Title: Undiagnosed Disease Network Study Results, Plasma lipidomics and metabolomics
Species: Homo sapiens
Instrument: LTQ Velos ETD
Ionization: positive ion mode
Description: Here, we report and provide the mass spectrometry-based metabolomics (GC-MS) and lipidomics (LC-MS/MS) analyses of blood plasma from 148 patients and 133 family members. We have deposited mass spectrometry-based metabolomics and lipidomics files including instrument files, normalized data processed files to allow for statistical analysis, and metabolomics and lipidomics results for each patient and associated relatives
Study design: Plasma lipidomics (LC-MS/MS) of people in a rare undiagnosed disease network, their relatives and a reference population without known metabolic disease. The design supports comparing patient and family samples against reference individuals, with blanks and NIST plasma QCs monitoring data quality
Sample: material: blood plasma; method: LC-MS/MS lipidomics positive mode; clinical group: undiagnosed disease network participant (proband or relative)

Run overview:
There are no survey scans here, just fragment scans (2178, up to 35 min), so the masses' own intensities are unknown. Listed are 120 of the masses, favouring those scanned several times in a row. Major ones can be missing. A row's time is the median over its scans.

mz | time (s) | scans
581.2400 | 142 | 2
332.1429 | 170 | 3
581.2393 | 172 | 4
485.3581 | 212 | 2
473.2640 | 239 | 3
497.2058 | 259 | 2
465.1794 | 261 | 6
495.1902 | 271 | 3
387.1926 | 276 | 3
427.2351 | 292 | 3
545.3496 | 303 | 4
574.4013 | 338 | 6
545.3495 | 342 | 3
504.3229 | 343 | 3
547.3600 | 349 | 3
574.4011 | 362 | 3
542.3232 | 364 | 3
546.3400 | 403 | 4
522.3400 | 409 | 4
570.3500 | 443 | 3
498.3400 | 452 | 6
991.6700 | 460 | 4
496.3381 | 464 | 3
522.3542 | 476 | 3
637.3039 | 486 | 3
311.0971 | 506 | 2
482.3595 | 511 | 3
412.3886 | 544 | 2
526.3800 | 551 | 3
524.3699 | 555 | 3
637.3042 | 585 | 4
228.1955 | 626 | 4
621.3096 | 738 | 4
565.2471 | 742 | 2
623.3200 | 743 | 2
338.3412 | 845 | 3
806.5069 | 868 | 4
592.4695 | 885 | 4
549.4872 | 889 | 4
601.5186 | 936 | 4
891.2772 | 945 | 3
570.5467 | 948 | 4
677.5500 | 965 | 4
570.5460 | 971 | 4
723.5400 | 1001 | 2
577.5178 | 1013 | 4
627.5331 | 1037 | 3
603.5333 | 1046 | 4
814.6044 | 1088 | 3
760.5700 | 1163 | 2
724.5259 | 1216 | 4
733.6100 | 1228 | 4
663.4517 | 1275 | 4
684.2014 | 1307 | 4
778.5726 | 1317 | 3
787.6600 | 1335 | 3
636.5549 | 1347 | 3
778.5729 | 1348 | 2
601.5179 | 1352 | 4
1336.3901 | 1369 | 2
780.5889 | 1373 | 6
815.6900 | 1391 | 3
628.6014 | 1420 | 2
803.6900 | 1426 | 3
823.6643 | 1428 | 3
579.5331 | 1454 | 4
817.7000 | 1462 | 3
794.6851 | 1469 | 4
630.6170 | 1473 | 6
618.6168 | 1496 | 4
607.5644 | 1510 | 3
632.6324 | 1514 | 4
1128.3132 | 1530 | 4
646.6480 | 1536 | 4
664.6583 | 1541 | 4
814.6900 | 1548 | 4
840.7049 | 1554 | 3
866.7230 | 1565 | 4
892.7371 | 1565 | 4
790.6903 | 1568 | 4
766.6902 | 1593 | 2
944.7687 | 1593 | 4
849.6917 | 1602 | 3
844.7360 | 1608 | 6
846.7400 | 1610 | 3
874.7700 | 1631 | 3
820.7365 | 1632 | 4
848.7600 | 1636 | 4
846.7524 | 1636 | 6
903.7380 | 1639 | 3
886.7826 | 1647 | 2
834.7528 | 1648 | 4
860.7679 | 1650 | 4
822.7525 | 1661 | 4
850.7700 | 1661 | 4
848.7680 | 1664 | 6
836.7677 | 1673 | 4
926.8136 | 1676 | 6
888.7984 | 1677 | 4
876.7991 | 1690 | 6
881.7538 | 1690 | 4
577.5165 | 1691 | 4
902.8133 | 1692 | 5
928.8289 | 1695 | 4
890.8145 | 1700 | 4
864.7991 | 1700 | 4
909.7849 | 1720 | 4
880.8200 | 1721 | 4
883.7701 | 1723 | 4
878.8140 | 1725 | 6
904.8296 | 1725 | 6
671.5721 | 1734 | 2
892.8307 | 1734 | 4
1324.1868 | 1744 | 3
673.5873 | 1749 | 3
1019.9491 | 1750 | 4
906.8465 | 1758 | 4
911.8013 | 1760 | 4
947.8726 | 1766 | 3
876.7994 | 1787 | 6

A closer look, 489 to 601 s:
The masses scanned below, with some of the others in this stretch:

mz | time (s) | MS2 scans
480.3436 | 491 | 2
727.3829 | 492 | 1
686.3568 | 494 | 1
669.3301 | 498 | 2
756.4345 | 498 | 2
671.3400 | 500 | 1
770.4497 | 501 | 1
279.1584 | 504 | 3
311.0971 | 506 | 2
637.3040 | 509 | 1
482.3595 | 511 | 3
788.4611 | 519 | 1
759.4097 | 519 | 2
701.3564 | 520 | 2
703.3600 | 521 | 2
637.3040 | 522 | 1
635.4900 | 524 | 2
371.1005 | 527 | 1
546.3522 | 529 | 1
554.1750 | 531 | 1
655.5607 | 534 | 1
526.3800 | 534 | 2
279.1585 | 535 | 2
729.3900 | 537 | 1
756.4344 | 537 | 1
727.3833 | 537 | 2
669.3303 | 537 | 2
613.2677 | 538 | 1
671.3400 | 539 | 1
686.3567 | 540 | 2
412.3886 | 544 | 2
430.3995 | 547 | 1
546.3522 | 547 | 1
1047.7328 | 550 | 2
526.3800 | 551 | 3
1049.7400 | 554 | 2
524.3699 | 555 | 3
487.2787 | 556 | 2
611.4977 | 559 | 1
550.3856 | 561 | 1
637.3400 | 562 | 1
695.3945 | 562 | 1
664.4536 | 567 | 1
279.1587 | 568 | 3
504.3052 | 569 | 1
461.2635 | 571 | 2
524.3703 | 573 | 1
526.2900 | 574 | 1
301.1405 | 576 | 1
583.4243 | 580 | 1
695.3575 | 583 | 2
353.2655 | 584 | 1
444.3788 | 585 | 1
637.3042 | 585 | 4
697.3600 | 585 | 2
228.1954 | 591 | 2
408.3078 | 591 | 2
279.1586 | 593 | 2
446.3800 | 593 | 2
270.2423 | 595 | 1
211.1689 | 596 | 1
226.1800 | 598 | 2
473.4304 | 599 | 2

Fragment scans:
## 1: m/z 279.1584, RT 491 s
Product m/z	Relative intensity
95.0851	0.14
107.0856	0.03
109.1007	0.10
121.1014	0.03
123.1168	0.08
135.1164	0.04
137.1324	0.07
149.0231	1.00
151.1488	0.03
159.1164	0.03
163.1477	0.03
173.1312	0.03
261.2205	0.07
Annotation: Tentatively Dibutyl phthalate, CCCCOC(=O)c1ccccc1C(=O)OCCCC or a related isomer (C16H22O4, [M+H]+). Likely class: Benzene and substituted derivatives.
Annotated peaks:
  95.0851 C7H11+
  109.1007 C8H13+
  123.1168 C9H15+
  135.1164 C10H15+
  137.1324 C10H17+
  149.0231 C8H5O3+

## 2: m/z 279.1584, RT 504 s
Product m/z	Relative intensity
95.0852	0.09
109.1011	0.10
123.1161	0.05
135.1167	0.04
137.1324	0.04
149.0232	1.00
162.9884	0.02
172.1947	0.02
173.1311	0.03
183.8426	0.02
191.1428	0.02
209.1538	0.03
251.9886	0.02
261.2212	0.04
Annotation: Tentatively Dibutyl phthalate, CCCCOC(=O)c1ccccc1C(=O)OCCCC or a related isomer (C16H22O4, [M+H]+). Likely class: Benzene and substituted derivatives.
Annotated peaks:
  95.0852 C7H11+
  109.1011 C8H13+
  123.1161 C9H15+
  135.1167 C10H15+
  149.0232 C8H5O3+

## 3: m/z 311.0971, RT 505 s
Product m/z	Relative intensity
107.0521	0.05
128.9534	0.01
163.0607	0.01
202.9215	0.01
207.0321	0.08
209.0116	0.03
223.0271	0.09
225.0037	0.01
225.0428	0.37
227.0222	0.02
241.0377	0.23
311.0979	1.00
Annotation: Reads as siloxane background ion.

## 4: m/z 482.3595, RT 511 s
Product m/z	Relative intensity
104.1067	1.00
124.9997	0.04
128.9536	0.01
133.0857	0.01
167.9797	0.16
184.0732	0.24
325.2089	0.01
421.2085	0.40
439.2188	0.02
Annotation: Probably LPC O-16:0, C24H52NO6P, as [M+H]+.
Annotated peaks:
  104.1067 C5H14NO+
  184.0732 C5H15NO4P+

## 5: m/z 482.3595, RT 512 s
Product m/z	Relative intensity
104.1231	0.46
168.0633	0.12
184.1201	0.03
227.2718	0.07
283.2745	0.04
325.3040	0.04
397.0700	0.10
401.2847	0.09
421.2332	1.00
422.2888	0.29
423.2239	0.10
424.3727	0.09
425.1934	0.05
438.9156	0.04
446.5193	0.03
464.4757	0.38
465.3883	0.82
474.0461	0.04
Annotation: Ion formula C24H53NO6P+; adduct and structure open. A better scan would help confirm this. Some main peaks are unassigned, so the spectrum may be mixed.

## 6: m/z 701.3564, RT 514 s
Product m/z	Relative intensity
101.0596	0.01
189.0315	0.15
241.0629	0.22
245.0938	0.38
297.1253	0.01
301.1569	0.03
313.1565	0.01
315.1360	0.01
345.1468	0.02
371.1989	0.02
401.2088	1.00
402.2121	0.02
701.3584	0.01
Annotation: Best ion formula, uncertain: C35H59O10P2+.
Annotated peaks:
  189.0315 C7H10O4P+
  241.0629 C11H14O4P+
  245.0938 C11H18O4P+
  401.2088 C20H34O6P+
  701.3584 C35H59O10P2+ precursor

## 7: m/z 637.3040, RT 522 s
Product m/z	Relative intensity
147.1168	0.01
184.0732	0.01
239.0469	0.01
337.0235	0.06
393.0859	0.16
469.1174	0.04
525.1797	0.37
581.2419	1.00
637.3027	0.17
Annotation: Formula candidates: C29H49O15+ 0.49. Mass differences fit C4H8 to 581.2419.

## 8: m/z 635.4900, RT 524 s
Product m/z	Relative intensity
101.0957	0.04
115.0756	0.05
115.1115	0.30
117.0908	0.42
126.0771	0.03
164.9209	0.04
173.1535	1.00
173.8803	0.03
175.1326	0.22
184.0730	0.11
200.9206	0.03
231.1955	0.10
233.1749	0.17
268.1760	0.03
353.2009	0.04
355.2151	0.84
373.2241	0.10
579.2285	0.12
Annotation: Formula candidates: C35H71O7S+ 0.15; C37H68N2O4P+ 0.12. Fragments with one fitting formula: 173.1535 C10H21O2+, 117.0908 C6H13O2+, 115.1115 C7H15O+, 115.0756 C6H11O2+.

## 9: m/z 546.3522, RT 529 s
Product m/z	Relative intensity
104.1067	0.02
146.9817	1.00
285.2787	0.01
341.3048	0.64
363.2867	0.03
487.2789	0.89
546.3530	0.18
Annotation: Probably LPC 18:0, C26H54NO7P, as [M+Na]+.
Annotated peaks:
  146.9817 C2H5NaO4P+
  341.3048 C21H41O3+
  487.2789 C23H45NaO7P+ loss of C3H9N
  546.3530 C26H54NNaO7P+ precursor

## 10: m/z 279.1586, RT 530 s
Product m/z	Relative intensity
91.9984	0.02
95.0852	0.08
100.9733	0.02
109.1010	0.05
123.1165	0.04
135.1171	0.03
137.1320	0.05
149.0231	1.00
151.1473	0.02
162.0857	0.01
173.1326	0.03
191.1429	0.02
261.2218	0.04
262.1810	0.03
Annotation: Tentatively Dibutyl phthalate, CCCCOC(=O)c1ccccc1C(=O)OCCCC or a related isomer (C16H22O4, [M+H]+). Likely class: Benzene and substituted derivatives.
Annotated peaks:
  95.0852 C7H11+
  109.1010 C8H13+
  123.1165 C9H15+
  137.1320 C10H17+
  149.0231 C8H5O3+

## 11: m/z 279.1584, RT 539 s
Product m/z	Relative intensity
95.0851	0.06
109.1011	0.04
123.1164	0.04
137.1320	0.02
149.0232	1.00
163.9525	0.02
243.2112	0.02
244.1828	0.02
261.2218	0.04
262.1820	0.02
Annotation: Tentatively Dibutyl phthalate, CCCCOC(=O)c1ccccc1C(=O)OCCCC or a related isomer (C16H22O4, [M+H]+). Likely class: Benzene and substituted derivatives.
Annotated peaks:
  95.0851 C7H11+
  109.1011 C8H13+
  149.0232 C8H5O3+

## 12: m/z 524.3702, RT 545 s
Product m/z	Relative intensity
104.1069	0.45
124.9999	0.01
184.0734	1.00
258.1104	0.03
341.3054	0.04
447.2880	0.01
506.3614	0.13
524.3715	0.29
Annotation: LPC 18:0, C26H54NO7P, [M+H]+; lysophosphatidylcholine by its class-specific fragments. Branching and the place of the chain on the backbone are not determined.
Annotated peaks:
  104.1069 C5H14NO+
  184.0734 C5H15NO4P+
  506.3614 C26H53NO6P+ loss of H2O
  524.3715 C26H55NO7P+ precursor

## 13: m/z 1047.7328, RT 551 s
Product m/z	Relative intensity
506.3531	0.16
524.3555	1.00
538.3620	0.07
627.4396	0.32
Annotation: Comes out with scan 12, and together they fit one molecule, C26H54NO7P, as [M+H]+ there and [2M+H]+ here. So this ion is probably C52H109N2O14P2+.

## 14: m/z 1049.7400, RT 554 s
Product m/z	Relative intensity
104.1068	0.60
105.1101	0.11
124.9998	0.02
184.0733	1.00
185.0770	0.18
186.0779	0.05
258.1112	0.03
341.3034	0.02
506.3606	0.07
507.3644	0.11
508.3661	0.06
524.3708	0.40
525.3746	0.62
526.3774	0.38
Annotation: Ion formula C52H109N2O14P2+; adduct and structure open. What was isolated is the M+2 isotope of that ion.

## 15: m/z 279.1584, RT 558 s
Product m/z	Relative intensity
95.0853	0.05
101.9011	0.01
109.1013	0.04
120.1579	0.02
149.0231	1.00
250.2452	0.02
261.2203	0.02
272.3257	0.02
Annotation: Tentatively Dibutyl phthalate, CCCCOC(=O)c1ccccc1C(=O)OCCCC or a related isomer (C16H22O4, [M+H]+). Likely class: Benzene and substituted derivatives.
Annotated peaks:
  95.0853 C7H11+
  109.1013 C8H13+
  149.0231 C8H5O3+

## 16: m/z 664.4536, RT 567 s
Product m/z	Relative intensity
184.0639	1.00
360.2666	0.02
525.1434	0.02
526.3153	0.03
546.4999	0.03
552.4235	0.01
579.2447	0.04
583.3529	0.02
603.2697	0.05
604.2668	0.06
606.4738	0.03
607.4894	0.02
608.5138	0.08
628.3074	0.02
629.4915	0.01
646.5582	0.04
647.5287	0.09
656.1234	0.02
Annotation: Best ion formula, uncertain: C34H67NO9P+. A better scan would help confirm this.

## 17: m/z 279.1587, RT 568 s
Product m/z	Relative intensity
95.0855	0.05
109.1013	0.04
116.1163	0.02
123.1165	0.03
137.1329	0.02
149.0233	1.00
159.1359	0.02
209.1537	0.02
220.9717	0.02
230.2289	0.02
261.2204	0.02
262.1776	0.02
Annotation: Tentatively Dibutyl phthalate, CCCCOC(=O)c1ccccc1C(=O)OCCCC or a related isomer (C16H22O4, [M+H]+).
Annotated peaks:
  95.0855 C7H11+
  149.0233 C8H5O3+

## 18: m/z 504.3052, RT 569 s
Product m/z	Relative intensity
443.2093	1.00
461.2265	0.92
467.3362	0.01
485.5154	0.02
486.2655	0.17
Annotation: Best ion formula, uncertain: C23H48NNaO7P+. A better scan would help confirm this. Some main peaks are unassigned, so the spectrum may be mixed.

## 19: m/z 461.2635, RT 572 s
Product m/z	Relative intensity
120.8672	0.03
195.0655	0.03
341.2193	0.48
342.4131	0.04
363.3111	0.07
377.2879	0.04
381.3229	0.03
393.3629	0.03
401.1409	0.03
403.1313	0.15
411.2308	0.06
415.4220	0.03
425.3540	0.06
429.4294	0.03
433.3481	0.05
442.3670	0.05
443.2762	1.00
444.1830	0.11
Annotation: Ion formula C21H43NaO7P+; adduct and structure open. A better scan would help confirm this. Some main peaks are unassigned, so the spectrum may be mixed.

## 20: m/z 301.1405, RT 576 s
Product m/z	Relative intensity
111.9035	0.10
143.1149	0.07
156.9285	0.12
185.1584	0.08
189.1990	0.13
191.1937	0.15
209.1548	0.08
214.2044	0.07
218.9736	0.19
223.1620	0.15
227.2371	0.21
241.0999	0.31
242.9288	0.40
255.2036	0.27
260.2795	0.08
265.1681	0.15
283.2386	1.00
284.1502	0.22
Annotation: Ion formula C16H22NaO4+; adduct and structure open. This ion alone may not settle the call. Some main peaks are unassigned, so the spectrum may be mixed.

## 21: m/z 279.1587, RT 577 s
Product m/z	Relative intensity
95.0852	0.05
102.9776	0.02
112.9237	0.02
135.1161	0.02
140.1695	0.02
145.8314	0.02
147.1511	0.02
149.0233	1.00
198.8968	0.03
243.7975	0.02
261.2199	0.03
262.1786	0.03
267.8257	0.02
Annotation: C16H23O4+; most likely C16H22O4 as [M+H]+. No structure assigned. Likely class: Benzene and substituted derivatives. A better scan would help confirm this.
Candidates for C16H22O4 [M+H]+, with the chance of each:
  Dibutyl phthalate, CCCCOC(=O)c1ccccc1C(=O)OCCCC, p=0.27
  Diisobutyl phthalate, CC(C)COC(=O)c1ccccc1C(=O)OCC(C)C, p=0.07
  Octyl hydrogen phthalate, CCCCCCCCOC(=O)c1ccccc1C(=O)O, p=0.06
  other, p=0.60
Annotated peaks:
  95.0852 C7H11+
  149.0233 C8H5O3+

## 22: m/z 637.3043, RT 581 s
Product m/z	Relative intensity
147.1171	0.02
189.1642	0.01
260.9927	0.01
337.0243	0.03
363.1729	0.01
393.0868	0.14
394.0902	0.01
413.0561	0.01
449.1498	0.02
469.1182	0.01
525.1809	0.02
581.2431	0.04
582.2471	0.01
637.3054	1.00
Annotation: [M+H]+ of C33H50O8P2; best candidate, uncertain: CC(C)(C)c1ccc(OP2(=O)OCC3(CO2)COP(=O)(Oc2ccc(C(C)(C)C)cc2C(C)(C)C)OC3)c(C(C)(C)C)c1. A better scan would help confirm this.
Candidates for C33H50O8P2 [M+H]+, with the chance of each:
  CC(C)(C)c1ccc(OP2(=O)OCC3(CO2)COP(=O)(Oc2ccc(C(C)(C)C)cc2C(C)(C)C)OC3)c(C(C)(C)C)c1, p=0.56
  other, p=0.44
Annotated peaks:
  147.1171 C11H15+
  260.9927 C5H11O8P2+
  337.0243 C11H15O8P2+
  363.1729 C20H28O4P+
  393.0868 C15H23O8P2+
  449.1498 C19H31O8P2+
  469.1182 C21H27O8P2+
  525.1809 C25H35O8P2+
  581.2431 C29H43O8P2+ loss of C4H8
  637.3054 C33H51O8P2+ precursor

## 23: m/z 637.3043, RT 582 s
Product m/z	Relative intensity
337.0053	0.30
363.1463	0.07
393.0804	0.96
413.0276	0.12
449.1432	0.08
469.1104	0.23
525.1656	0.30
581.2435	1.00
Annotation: Best ion formula, uncertain: C33H51O8P2+. A better scan would help confirm this.

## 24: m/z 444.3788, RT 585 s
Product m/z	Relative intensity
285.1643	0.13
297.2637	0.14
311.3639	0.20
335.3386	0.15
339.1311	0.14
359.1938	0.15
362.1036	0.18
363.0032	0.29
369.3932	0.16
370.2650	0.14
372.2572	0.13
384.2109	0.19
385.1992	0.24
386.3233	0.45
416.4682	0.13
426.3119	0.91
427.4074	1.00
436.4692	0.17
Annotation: Reads as siloxane background ion. A better scan would help confirm this.

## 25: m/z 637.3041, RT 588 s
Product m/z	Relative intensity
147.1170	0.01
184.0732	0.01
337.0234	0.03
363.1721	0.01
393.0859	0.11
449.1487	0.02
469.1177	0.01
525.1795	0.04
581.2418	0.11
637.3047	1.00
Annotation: [M+H]+ of C33H50O8P2; best candidate, uncertain: CC(C)(C)c1ccc(OP2(=O)OCC3(CO2)COP(=O)(Oc2ccc(C(C)(C)C)cc2C(C)(C)C)OC3)c(C(C)(C)C)c1. A better scan would help confirm this.
Candidates for C33H50O8P2 [M+H]+, with the chance of each:
  CC(C)(C)c1ccc(OP2(=O)OCC3(CO2)COP(=O)(Oc2ccc(C(C)(C)C)cc2C(C)(C)C)OC3)c(C(C)(C)C)c1, p=0.60
  other, p=0.40
Annotated peaks:
  147.1170 C11H15+
  337.0234 C11H15O8P2+
  363.1721 C20H28O4P+
  393.0859 C15H23O8P2+
  449.1487 C19H31O8P2+
  469.1177 C21H27O8P2+
  525.1795 C25H35O8P2+
  581.2418 C29H43O8P2+ loss of C4H8
  637.3047 C33H51O8P2+ precursor

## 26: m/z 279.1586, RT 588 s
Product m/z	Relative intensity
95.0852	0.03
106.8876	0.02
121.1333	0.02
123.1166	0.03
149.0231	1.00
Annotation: Tentatively Dibutyl phthalate, CCCCOC(=O)c1ccccc1C(=O)OCCCC or a related isomer (C16H22O4, [M+H]+). Likely class: Benzene and substituted derivatives.
Annotated peaks:
  149.0231 C8H5O3+

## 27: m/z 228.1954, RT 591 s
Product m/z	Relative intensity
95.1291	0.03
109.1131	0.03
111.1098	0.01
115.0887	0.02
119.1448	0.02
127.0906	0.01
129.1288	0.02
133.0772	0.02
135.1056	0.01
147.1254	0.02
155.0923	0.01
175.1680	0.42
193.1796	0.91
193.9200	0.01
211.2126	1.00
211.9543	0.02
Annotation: Ion formula C13H26NO2+; adduct and structure open. A better scan would help confirm this. Some main peaks are unassigned, so the spectrum may be mixed.

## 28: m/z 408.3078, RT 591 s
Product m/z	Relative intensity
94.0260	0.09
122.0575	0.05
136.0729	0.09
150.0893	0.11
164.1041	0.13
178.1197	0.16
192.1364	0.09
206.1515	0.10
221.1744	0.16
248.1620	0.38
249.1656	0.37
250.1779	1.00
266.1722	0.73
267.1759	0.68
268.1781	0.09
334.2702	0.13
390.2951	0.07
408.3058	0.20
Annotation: Best ion formula, uncertain: C22H43NNaO4+. This ion alone may not settle the call.
Annotated peaks:
  94.0260 C3H5NNaO+
  122.0575 C5H9NNaO+
  136.0729 C6H11NNaO+
  150.0893 C7H13NNaO+
  164.1041 C8H15NNaO+
  178.1197 C9H17NNaO+
  192.1364 C10H19NNaO+
  206.1515 C11H21NNaO+
  221.1744 C11H25O4+
  248.1620 C13H23NNaO2+
  250.1779 C13H25NNaO2+
  266.1722 C13H25NNaO3+
  334.2702 C19H37NNaO2+ loss of C3H6O2
  408.3058 C22H43NNaO4+ precursor

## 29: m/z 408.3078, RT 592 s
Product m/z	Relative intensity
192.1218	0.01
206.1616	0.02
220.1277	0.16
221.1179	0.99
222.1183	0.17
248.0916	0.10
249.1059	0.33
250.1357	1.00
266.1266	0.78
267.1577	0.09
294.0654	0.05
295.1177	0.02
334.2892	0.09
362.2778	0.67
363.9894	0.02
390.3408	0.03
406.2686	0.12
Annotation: Best ion formula, uncertain: C22H43NNaO4+. This ion alone may not settle the call. Some main peaks are unassigned, so the spectrum may be mixed.

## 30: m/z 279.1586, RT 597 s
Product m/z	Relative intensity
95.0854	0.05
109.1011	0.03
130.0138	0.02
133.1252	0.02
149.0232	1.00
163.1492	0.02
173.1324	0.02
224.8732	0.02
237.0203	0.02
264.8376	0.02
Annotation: Tentatively Dibutyl phthalate, CCCCOC(=O)c1ccccc1C(=O)OCCCC or a related isomer (C16H22O4, [M+H]+).
Annotated peaks:
  95.0854 C7H11+
  149.0232 C8H5O3+

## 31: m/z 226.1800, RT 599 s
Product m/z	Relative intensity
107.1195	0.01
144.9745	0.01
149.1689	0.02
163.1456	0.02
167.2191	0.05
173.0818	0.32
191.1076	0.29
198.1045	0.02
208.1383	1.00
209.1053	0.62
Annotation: Ion formula C13H24NO2+; adduct and structure open. A better scan would help confirm this. Some main peaks are unassigned, so the spectrum may be mixed.

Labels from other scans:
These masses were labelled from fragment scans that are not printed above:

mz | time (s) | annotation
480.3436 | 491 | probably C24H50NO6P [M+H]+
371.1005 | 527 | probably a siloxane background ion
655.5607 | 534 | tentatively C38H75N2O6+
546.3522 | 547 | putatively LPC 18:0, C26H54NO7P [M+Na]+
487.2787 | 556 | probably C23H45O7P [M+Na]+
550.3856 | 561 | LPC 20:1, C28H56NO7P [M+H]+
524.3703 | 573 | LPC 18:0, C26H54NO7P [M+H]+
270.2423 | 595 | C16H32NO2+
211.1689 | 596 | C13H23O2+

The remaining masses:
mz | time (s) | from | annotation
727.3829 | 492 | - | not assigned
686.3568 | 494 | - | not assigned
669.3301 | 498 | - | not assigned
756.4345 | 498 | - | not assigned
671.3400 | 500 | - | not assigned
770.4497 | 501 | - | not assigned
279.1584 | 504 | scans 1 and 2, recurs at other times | tentatively Dibutyl phthalate or an isomer, C16H22O4 [M+H]+, usually a lab contaminant (perhaps background, or a peak's tail)
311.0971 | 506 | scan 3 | probably a siloxane background ion
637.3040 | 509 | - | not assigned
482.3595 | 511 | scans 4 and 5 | likely LPC O-16:0, C24H52NO6P [M+H]+
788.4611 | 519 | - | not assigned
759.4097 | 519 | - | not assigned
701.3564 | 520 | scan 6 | tentatively C35H59O10P2+
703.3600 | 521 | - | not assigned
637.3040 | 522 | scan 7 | not assigned
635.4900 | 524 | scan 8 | not assigned
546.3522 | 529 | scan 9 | likely LPC 18:0, C26H54NO7P [M+Na]+
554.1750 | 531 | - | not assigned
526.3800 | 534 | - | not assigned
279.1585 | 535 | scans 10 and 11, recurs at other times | tentatively Dibutyl phthalate or an isomer, C16H22O4 [M+H]+, usually a lab contaminant (perhaps background, or a peak's tail)
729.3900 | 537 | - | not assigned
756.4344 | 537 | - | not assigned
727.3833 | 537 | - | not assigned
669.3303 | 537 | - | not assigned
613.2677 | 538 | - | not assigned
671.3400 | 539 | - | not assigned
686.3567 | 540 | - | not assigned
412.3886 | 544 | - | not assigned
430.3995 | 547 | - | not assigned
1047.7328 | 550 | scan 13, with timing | probably [2M+H]+ of the molecule that gives 524.3699 (LPC 18:0)
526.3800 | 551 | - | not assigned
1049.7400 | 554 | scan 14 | perhaps an isotope peak of C52H109N2O14P2+
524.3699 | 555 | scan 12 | LPC 18:0, C26H54NO7P [M+H]+
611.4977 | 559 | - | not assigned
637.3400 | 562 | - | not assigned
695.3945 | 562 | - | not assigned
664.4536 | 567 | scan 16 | tentatively C34H67NO9P+
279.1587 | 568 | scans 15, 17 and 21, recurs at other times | tentatively Dibutyl phthalate or an isomer, C16H22O4 [M+H]+, usually a lab contaminant (perhaps background, or a peak's tail)
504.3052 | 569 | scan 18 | tentatively C23H48NNaO7P+ (the spectrum may be mixed)
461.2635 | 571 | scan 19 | probably C21H43NaO7P+ (the spectrum may be mixed)
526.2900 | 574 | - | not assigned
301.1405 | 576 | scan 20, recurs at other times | probably C16H22NaO4+ (the spectrum may be mixed) (perhaps background, or a peak's tail)
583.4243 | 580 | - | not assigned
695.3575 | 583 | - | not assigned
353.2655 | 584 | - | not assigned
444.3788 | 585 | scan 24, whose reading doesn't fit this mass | not assigned
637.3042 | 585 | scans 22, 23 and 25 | tentatively CC(C)(C)c1ccc(OP2(=O)OCC3(CO2)COP(=O)(Oc2ccc(C(C)(C)C)cc2C(C)(C)C)OC3)c(C(C)(C)C)c1, C33H50O8P2 [M+H]+, usually a lab contaminant
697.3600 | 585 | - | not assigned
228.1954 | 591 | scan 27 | probably C13H26NO2+ (the spectrum may be mixed)
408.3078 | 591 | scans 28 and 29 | tentatively C22H43NNaO4+
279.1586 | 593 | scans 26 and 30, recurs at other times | tentatively Dibutyl phthalate or an isomer, C16H22O4 [M+H]+, usually a lab contaminant (perhaps background, or a peak's tail)
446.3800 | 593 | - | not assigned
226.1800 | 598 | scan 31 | probably C13H24NO2+ (the spectrum may be mixed)
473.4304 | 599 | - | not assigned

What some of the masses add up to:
- At 555 s, 2 masses probably come from one molecule, LPC 18:0 (C26H54NO7P): 524.3699 [M+H]+ and 1047.7328 [2M+H]+.